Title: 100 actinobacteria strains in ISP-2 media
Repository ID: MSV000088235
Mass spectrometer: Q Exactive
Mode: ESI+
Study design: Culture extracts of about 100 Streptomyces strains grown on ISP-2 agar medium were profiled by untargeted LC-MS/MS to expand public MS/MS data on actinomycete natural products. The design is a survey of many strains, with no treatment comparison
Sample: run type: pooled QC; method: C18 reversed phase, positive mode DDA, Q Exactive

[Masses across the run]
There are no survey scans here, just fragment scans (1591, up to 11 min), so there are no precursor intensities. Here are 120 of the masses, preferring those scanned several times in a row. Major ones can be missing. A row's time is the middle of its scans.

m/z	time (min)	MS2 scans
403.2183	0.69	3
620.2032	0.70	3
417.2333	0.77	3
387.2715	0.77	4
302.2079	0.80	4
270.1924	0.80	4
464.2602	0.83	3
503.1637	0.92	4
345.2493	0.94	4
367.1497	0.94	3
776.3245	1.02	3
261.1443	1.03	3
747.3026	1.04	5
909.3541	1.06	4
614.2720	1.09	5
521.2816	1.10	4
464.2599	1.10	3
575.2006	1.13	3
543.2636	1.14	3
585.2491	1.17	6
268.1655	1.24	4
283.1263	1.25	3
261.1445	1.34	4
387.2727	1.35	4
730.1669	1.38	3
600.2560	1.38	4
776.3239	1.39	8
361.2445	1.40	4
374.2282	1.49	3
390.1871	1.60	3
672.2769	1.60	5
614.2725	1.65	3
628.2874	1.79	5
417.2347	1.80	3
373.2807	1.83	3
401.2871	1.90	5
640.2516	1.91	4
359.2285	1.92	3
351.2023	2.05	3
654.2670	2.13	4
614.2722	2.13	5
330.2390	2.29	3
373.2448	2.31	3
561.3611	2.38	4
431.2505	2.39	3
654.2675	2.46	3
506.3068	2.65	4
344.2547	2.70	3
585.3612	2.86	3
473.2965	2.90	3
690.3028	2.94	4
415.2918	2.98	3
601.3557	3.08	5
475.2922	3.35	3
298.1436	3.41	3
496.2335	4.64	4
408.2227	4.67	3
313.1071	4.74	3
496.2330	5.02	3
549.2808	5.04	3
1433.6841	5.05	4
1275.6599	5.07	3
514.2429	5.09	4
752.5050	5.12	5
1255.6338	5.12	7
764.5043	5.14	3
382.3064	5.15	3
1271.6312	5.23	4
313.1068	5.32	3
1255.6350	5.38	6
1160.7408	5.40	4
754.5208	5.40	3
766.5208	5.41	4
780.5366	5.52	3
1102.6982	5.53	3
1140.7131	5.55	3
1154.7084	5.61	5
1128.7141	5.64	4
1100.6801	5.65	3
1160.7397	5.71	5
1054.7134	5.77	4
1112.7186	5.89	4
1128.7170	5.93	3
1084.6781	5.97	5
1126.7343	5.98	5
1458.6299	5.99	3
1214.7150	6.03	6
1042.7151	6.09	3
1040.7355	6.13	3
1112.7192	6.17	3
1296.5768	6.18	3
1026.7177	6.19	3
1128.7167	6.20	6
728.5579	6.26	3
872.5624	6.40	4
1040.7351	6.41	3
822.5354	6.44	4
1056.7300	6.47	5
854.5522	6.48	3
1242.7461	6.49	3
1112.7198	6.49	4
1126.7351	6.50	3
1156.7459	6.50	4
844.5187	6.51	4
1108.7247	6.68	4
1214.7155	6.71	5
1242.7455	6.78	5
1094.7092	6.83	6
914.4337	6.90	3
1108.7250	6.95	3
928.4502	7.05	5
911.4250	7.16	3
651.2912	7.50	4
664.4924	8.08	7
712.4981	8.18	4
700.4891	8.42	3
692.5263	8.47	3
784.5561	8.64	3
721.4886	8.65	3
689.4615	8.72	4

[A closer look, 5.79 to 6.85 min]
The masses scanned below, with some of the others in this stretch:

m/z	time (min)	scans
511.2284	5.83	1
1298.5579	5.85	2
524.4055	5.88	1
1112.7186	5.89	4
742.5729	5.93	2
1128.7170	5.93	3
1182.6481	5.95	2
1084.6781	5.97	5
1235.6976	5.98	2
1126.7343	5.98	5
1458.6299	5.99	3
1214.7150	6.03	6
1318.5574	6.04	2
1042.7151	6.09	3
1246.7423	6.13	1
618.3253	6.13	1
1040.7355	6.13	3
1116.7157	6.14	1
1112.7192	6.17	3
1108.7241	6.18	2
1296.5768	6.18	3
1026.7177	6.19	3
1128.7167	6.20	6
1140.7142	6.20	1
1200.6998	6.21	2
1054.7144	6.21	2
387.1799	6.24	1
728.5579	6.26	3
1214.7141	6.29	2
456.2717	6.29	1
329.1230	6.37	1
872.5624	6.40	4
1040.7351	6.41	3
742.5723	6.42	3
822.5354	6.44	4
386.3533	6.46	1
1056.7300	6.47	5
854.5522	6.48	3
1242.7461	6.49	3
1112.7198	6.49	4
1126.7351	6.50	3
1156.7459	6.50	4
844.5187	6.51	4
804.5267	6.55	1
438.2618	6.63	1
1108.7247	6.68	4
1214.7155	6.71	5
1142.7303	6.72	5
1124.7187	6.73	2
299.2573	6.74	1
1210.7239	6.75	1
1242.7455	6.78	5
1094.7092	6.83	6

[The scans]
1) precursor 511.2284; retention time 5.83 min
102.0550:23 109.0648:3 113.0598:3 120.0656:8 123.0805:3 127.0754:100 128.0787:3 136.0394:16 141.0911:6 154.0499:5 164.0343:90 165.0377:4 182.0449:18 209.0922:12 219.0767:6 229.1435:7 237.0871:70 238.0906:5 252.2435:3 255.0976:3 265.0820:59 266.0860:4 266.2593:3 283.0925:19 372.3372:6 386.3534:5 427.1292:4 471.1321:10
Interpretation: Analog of 2-ethyl-4-[(z)-2-[(3-formamido-2-hydroxybenzoyl)amino]but-2-enoyl]oxy-3-(2-methylbutanoyloxy)pentanoic acid (CC=C(NC(=O)c1cccc(NC=O)c1O)C(=O)OC(C)C(OC(=O)C(C)CC)C(CC)C(=O)O); mass difference +18.0106, +H2O. That gives C24H35N2O10+. The scaffold is a hypothesis.
Assigned peaks:
283.0925 = C12H15N2O6+
265.0820 = C12H13N2O5+
237.0871 = C11H13N2O4+
229.1435 = C12H21O4+
219.0767 = C11H11N2O3+
182.0449 = C8H8NO4+
164.0343 = C8H6NO3+
154.0499 = C7H8NO3+
136.0394 = C7H6NO2+
127.0754 = C7H11O2+
113.0598 = C6H9O2+

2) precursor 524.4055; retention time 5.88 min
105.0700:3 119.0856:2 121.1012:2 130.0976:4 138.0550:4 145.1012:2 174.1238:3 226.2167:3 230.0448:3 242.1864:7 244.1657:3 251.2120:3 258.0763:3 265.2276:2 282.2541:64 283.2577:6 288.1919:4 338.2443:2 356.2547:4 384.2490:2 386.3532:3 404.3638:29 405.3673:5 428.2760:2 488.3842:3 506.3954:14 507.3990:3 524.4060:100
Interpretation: Ion formula probably C29H54N3O5+.
Assigned peaks:
524.4060 = C29H54N3O5+ (precursor)
506.3954 = C29H52N3O4+
488.3842 = C29H50N3O3+
404.3638 = C25H46N3O+
386.3532 = C25H44N3+
356.2547 = C18H34N3O4+
288.1919 = C13H26N3O4+
282.2541 = C16H32N3O+
251.2120 = C15H27N2O+
244.1657 = C11H22N3O3+
242.1864 = C12H24N3O2+
226.2167 = C14H28NO+
174.1238 = C7H16N3O2+
138.0550 = C7H8NO2+
130.0976 = C5H12N3O+
105.0700 = C8H9+

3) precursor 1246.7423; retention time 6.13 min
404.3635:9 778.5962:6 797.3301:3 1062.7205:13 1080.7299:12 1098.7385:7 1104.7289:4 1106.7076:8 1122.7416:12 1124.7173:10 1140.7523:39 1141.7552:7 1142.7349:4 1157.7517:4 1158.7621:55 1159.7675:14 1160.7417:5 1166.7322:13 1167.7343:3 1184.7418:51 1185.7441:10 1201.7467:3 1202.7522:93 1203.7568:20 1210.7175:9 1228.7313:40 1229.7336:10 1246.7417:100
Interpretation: Ion formula probably C62H108N3O22+. Another ion of the same compound would help confirm this.
Assigned peaks:
1246.7417 = C62H108N3O22+ (precursor)
1228.7313 = C62H106N3O21+
1210.7175 = C62H104N3O20+
1202.7522 = C61H108N3O20+
1184.7418 = C61H106N3O19+
1166.7322 = C61H104N3O18+
1160.7417 = C59H106N3O19+
1158.7621 = C60H108N3O18+
1142.7349 = C59H104N3O18+
1140.7523 = C60H106N3O17+
1122.7416 = C60H104N3O16+
1080.7299 = C58H102N3O15+
1062.7205 = C58H100N3O14+
404.3635 = C25H46N3O+

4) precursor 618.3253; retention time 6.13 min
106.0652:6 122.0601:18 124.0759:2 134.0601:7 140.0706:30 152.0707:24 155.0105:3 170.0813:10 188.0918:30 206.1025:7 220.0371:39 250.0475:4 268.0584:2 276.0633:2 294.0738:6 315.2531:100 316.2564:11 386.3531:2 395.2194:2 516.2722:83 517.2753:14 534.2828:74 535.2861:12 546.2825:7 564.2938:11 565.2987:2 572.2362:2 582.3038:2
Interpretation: Losses from the precursor: 3 H2O to 564.2938. Low-mass fragments fit 170.0813 C8H12NO3+, 152.0707 C8H10NO2+, 140.0706 C7H10NO2+, 122.0601 C7H8NO+, 106.0652 C7H8N+. Formula candidates: C31H49NNaO10+ 0.21.

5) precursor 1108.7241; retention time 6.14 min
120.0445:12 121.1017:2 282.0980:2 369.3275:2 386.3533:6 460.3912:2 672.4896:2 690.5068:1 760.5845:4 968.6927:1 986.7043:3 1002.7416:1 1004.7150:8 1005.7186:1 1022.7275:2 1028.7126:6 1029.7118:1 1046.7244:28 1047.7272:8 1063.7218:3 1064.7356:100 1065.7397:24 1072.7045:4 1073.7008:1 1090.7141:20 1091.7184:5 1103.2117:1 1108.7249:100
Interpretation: Losses from the precursor: H2O to 1090.7141, CO2 to 1064.7356.

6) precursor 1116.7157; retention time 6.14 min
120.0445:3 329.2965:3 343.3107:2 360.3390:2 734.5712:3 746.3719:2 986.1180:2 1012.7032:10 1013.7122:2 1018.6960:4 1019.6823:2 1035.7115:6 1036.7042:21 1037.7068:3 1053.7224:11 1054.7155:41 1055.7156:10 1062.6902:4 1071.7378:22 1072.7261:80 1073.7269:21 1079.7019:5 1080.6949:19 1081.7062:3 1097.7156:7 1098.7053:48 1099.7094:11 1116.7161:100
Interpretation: Losses from the precursor: H2O to 1098.7053, 2 H2O to 1080.6949, CO2 to 1072.7261.

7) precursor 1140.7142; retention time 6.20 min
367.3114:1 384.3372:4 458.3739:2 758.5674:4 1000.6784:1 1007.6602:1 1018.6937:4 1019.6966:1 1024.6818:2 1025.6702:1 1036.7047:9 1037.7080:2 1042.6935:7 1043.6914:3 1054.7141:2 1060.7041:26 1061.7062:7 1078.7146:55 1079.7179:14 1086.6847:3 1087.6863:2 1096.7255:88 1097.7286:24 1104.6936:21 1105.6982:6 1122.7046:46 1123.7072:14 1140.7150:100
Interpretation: Losses from the precursor: H2O to 1122.7046, 2 H2O to 1104.6936, CO2 to 1096.7255.

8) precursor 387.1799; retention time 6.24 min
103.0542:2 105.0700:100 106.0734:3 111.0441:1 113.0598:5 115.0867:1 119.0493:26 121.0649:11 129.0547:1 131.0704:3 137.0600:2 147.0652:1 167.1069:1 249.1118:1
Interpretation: Composition C22H27O6+; not identified further.
Assigned peaks:
121.0649 = C8H9O+
119.0493 = C8H7O+
113.0598 = C6H9O2+
105.0700 = C8H9+

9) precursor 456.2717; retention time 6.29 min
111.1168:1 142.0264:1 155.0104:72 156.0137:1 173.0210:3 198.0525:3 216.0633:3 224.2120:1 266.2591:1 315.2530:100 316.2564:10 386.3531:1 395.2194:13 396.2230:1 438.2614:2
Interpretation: Composition C20H43NO8P+; not identified further.
Assigned peaks:
395.2194 = C18H36O7P+
315.2530 = C18H35O4+
155.0104 = C3H8O5P+

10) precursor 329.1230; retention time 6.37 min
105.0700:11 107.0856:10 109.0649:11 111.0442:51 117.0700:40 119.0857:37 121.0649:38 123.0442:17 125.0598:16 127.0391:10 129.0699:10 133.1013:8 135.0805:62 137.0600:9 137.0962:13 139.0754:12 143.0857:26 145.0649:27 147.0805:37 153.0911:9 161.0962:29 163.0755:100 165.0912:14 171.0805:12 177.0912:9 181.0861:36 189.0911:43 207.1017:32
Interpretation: C15H21O8+; most likely C15H20O8 as [M+H]+. No structure assigned.
Assigned peaks:
207.1017 = C12H15O3+
189.0911 = C12H13O2+
181.0861 = C10H13O3+
177.0912 = C11H13O2+
171.0805 = C12H11O+
165.0912 = C10H13O2+
163.0755 = C10H11O2+
161.0962 = C11H13O+
153.0911 = C9H13O2+
147.0805 = C10H11O+
145.0649 = C10H9O+
143.0857 = C11H11+
139.0754 = C8H11O2+
137.0962 = C9H13O+
137.0600 = C8H9O2+
135.0805 = C9H11O+
133.1013 = C10H13+
129.0699 = C10H9+
127.0391 = C6H7O3+
125.0598 = C7H9O2+
123.0442 = C7H7O2+
121.0649 = C8H9O+
119.0857 = C9H11+
117.0700 = C9H9+
111.0442 = C6H7O2+
109.0649 = C7H9O+
107.0856 = C8H11+
105.0700 = C8H9+

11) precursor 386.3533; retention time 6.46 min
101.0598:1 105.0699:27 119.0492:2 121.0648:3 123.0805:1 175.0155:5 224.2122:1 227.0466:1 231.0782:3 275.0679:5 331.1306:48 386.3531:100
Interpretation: Low-mass fragments fit 121.0648 C8H9O+, 105.0699 C8H9+.

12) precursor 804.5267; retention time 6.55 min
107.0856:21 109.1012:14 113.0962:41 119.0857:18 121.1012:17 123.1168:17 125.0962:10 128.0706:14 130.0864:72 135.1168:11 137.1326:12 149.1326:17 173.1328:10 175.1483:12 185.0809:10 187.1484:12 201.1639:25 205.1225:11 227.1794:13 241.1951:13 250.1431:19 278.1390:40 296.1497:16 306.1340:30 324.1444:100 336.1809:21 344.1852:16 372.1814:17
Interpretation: Ion formula probably C45H74NO11+.
Assigned peaks:
372.1814 = C21H26NO5+
344.1852 = C20H26NO4+
336.1809 = C18H26NO5+
324.1444 = C16H22NO6+
306.1340 = C16H20NO5+
296.1497 = C15H22NO5+
278.1390 = C15H20NO4+
250.1431 = C14H20NO3+
241.1951 = C18H25+
227.1794 = C17H23+
205.1225 = C13H17O2+
201.1639 = C15H21+
187.1484 = C14H19+
185.0809 = C9H13O4+
175.1483 = C13H19+
173.1328 = C13H17+
149.1326 = C11H17+
137.1326 = C10H17+
135.1168 = C10H15+
130.0864 = C6H12NO2+
128.0706 = C6H10NO2+
125.0962 = C8H13O+
123.1168 = C9H15+
121.1012 = C9H13+
119.0857 = C9H11+
113.0962 = C7H13O+
109.1012 = C8H13+
107.0856 = C8H11+

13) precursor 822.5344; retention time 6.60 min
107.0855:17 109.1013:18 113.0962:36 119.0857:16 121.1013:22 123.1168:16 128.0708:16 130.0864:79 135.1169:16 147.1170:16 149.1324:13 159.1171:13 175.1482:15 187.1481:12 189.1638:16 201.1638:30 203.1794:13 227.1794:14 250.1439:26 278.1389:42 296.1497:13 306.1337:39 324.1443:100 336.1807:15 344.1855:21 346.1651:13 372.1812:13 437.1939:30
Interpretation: Ion formula probably C45H76NO12+.
Ranked candidates for C45H75NO12 [M+H]+:
Meridamycin, CCC1=CCC(C(C)=CC(C)C(C)O)OC(=O)C2CCCCN2C(=O)C(=O)C2(O)OC(CCC2C)CC(O)C(C)C(O)CC(O)CC(O)C(C)=CC(C)CC(C)C1O (0.16)
not listed (0.84)
Assigned peaks:
372.1812 = C21H26NO5+
346.1651 = C19H24NO5+
344.1855 = C20H26NO4+
336.1807 = C18H26NO5+
324.1443 = C16H22NO6+
306.1337 = C16H20NO5+
296.1497 = C15H22NO5+
278.1389 = C15H20NO4+
250.1439 = C14H20NO3+
227.1794 = C17H23+
203.1794 = C15H23+
201.1638 = C15H21+
189.1638 = C14H21+
187.1481 = C14H19+
175.1482 = C13H19+
159.1171 = C12H15+
149.1324 = C11H17+
147.1170 = C11H15+
135.1169 = C10H15+
130.0864 = C6H12NO2+
128.0708 = C6H10NO2+
123.1168 = C9H15+
121.1013 = C9H13+
119.0857 = C9H11+
113.0962 = C7H13O+
109.1013 = C8H13+
107.0855 = C8H11+

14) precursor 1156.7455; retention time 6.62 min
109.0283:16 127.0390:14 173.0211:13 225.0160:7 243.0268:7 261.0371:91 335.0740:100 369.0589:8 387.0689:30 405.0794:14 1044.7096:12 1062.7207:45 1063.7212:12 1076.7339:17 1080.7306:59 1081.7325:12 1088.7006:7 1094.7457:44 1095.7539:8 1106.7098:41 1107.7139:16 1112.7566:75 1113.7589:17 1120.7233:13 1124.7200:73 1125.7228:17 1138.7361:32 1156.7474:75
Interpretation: C60H106N3O18+; most likely C60H105N3O18 as [M+H]+. No structure assigned. This scan alone may not settle the call.
Assigned peaks:
1156.7474 = C60H106N3O18+ (precursor)
1138.7361 = C60H104N3O17+
1124.7200 = C59H102N3O17+
1120.7233 = C60H102N3O16+
1112.7566 = C59H106N3O16+
1106.7098 = C59H100N3O16+
1094.7457 = C59H104N3O15+
1088.7006 = C59H98N3O15+
1080.7306 = C58H102N3O15+
1076.7339 = C59H102N3O14+
1062.7207 = C58H100N3O14+
1044.7096 = C58H98N3O13+
261.0371 = C11H7N3O5+•
127.0390 = C6H7O3+
109.0283 = C6H5O2+

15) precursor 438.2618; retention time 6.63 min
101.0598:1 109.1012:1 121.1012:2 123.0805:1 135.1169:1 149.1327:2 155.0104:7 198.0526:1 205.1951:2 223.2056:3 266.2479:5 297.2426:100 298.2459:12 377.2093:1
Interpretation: lysophosphatidylethanolamine; LPE 15:1; C20H40NO7P; [M+H]+.
Assigned peaks:
297.2426 = C18H33O3+
266.2479 = C17H32NO+
155.0104 = C3H8O5P+

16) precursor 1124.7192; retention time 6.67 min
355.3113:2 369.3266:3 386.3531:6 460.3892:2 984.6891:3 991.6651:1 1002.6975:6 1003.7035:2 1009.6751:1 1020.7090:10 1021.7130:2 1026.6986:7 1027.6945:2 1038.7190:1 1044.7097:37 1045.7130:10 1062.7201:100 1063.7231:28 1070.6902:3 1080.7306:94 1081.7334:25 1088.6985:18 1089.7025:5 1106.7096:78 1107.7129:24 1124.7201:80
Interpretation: C59H102N3O17+; most likely C59H101N3O17 as [M+H]+. No structure assigned.
Assigned peaks:
1124.7201 = C59H102N3O17+ (precursor)
1106.7096 = C59H100N3O16+
1088.6985 = C59H98N3O15+
1080.7306 = C58H102N3O15+
1062.7201 = C58H100N3O14+
1044.7097 = C58H98N3O13+
1026.6986 = C58H96N3O12+
1020.7090 = C56H98N3O13+
1002.6975 = C56H96N3O12+
386.3531 = C25H44N3+

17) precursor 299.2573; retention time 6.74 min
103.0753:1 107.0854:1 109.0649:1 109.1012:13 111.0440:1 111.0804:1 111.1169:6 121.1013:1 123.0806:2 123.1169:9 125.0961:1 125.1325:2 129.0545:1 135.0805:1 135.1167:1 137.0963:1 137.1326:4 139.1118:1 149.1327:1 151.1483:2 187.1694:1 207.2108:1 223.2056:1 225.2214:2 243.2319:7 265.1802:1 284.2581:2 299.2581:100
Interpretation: Composition C18H35O3+; not identified further.
Assigned peaks:
299.2581 = C18H35O3+ (precursor)
243.2319 = C15H31O2+
225.2214 = C15H29O+
223.2056 = C15H27O+
207.2108 = C15H27+
187.1694 = C11H23O2+
151.1483 = C11H19+
149.1327 = C11H17+
139.1118 = C9H15O+
137.1326 = C10H17+
137.0963 = C9H13O+
135.1167 = C10H15+
135.0805 = C9H11O+
129.0545 = C6H9O3+
125.1325 = C9H17+
125.0961 = C8H13O+
123.1169 = C9H15+
123.0806 = C8H11O+
121.1013 = C9H13+
111.1169 = C8H15+
111.0804 = C7H11O+
111.0440 = C6H7O2+
109.1012 = C8H13+
109.0649 = C7H9O+
107.0854 = C8H11+
103.0753 = C5H11O2+

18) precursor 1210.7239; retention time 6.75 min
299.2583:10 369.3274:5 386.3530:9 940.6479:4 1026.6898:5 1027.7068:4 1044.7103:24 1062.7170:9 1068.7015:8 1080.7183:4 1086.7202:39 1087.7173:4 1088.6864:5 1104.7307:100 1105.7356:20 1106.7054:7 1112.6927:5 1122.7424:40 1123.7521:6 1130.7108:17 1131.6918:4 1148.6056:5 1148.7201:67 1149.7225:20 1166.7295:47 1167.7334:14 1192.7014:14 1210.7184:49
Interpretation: Ion formula probably C62H104N3O20+. Another ion of the same compound would help confirm this.
Assigned peaks:
1210.7184 = C62H104N3O20+ (precursor)
1166.7295 = C61H104N3O18+
1148.7201 = C61H102N3O17+
1130.7108 = C61H100N3O16+
1122.7424 = C60H104N3O16+
1104.7307 = C60H102N3O15+
1086.7202 = C60H100N3O14+
1044.7103 = C58H98N3O13+
386.3530 = C25H44N3+
369.3274 = C25H41N2+
299.2583 = C18H35O3+

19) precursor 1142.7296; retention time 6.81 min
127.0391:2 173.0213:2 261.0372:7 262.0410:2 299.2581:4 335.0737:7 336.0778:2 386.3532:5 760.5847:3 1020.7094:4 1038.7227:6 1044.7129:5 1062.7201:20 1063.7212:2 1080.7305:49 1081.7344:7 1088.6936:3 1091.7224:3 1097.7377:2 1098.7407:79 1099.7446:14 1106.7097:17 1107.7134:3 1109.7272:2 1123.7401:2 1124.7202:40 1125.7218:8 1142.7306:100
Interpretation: Tentatively Niphimycin, CNC(=N)NCCCC=CCCCC(C)CC(C)C1OC(=O)C(C)C(O)C=CC(C)C(O)CC(O)C(C)C(O)CCC(C)C(O)CC2(O)OC(CC(OC(=O)CC(=O)O)CC(O)CC(O)C(C)C(O)C=CC=CC1C)CC(O)C2O or a related isomer (C59H103N3O18, [M+H]+). Class: Macrolides and analogues.
Ranked candidates for C59H103N3O18 [M+H]+:
Niphimycin, CNC(=N)NCCCC=CCCCC(C)CC(C)C1OC(=O)C(C)C(O)C=CC(C)C(O)CC(O)C(C)C(O)CCC(C)C(O)CC2(O)OC(CC(OC(=O)CC(=O)O)CC(O)CC(O)C(C)C(O)C=CC=CC1C)CC(O)C2O (0.25)
Scopafungin, CC(CCCC=CCCCN(C)C(=N)N)CC(C)C1OC(=O)C(C)C(O)C=CC(C)C(O)C(C)C(O)C(C)C(O)CCCC(O)CC2(O)OC(CC(OC(=O)CC(=O)O)CC(O)CC(O)C(C)C(O)C=CC=CC1C)CC(O)C2O (0.21)
niphimycin C, CN=C(N)NCCCC=CCCCC(C)CC(C)C1OC(=O)C(C)C(O)C=CC(C)C(O)CC(O)C(C)C(O)CCC(C)C(O)CC2(O)OC(CC(O)CC(OC(=O)CC(=O)O)CC(O)C(C)C(O)C=CC=CC1C)CC(O)C2O (0.11)
not listed (0.43)
Assigned peaks:
1142.7306 = C59H104N3O18+ (precursor)
1124.7202 = C59H102N3O17+
1106.7097 = C59H100N3O16+
1098.7407 = C58H104N3O16+
1080.7305 = C58H102N3O15+
1062.7201 = C58H100N3O14+
1038.7227 = C56H100N3O14+
1020.7094 = C56H98N3O13+
386.3532 = C25H44N3+
299.2581 = C18H35O3+

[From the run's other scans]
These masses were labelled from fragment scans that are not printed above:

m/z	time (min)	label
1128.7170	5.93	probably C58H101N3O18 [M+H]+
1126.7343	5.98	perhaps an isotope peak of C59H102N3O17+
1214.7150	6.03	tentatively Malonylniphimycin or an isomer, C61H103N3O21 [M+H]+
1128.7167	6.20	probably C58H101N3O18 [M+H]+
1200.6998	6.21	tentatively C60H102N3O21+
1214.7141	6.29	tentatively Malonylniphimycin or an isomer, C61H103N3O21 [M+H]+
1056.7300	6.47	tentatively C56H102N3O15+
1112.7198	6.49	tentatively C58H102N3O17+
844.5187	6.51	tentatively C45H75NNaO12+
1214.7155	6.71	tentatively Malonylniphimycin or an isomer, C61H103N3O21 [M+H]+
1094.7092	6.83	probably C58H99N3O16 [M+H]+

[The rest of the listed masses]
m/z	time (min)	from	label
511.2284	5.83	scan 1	C24H35N2O10+
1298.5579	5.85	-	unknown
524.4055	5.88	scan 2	tentatively C29H54N3O5+
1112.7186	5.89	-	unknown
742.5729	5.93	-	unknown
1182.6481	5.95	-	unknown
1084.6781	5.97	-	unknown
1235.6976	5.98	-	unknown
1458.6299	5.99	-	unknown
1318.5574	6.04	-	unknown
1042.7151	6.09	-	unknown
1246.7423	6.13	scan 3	tentatively C62H108N3O22+
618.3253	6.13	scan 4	unknown
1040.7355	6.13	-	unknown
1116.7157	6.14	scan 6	unknown
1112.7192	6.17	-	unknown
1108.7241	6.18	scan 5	unknown
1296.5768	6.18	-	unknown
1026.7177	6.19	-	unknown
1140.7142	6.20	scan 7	unknown
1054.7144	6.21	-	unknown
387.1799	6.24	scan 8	C22H27O6+
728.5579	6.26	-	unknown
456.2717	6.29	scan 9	C20H43NO8P+
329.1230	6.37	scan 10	probably C15H20O8 [M+H]+
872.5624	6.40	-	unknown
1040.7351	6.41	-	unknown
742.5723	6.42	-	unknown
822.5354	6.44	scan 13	tentatively C45H76NO12+
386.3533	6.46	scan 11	unknown
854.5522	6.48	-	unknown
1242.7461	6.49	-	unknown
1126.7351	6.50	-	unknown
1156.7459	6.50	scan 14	probably C60H105N3O18 [M+H]+
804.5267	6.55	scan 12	tentatively C45H74NO11+
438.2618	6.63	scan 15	LPE 15:1, C20H40NO7P [M+H]+
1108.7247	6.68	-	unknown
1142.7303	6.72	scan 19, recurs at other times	tentatively Niphimycin or an isomer, C59H103N3O18 [M+H]+ (perhaps background, or a peak's tail)
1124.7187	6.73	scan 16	probably C59H101N3O17 [M+H]+
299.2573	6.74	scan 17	C18H35O3+
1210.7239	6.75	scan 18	tentatively C62H104N3O20+
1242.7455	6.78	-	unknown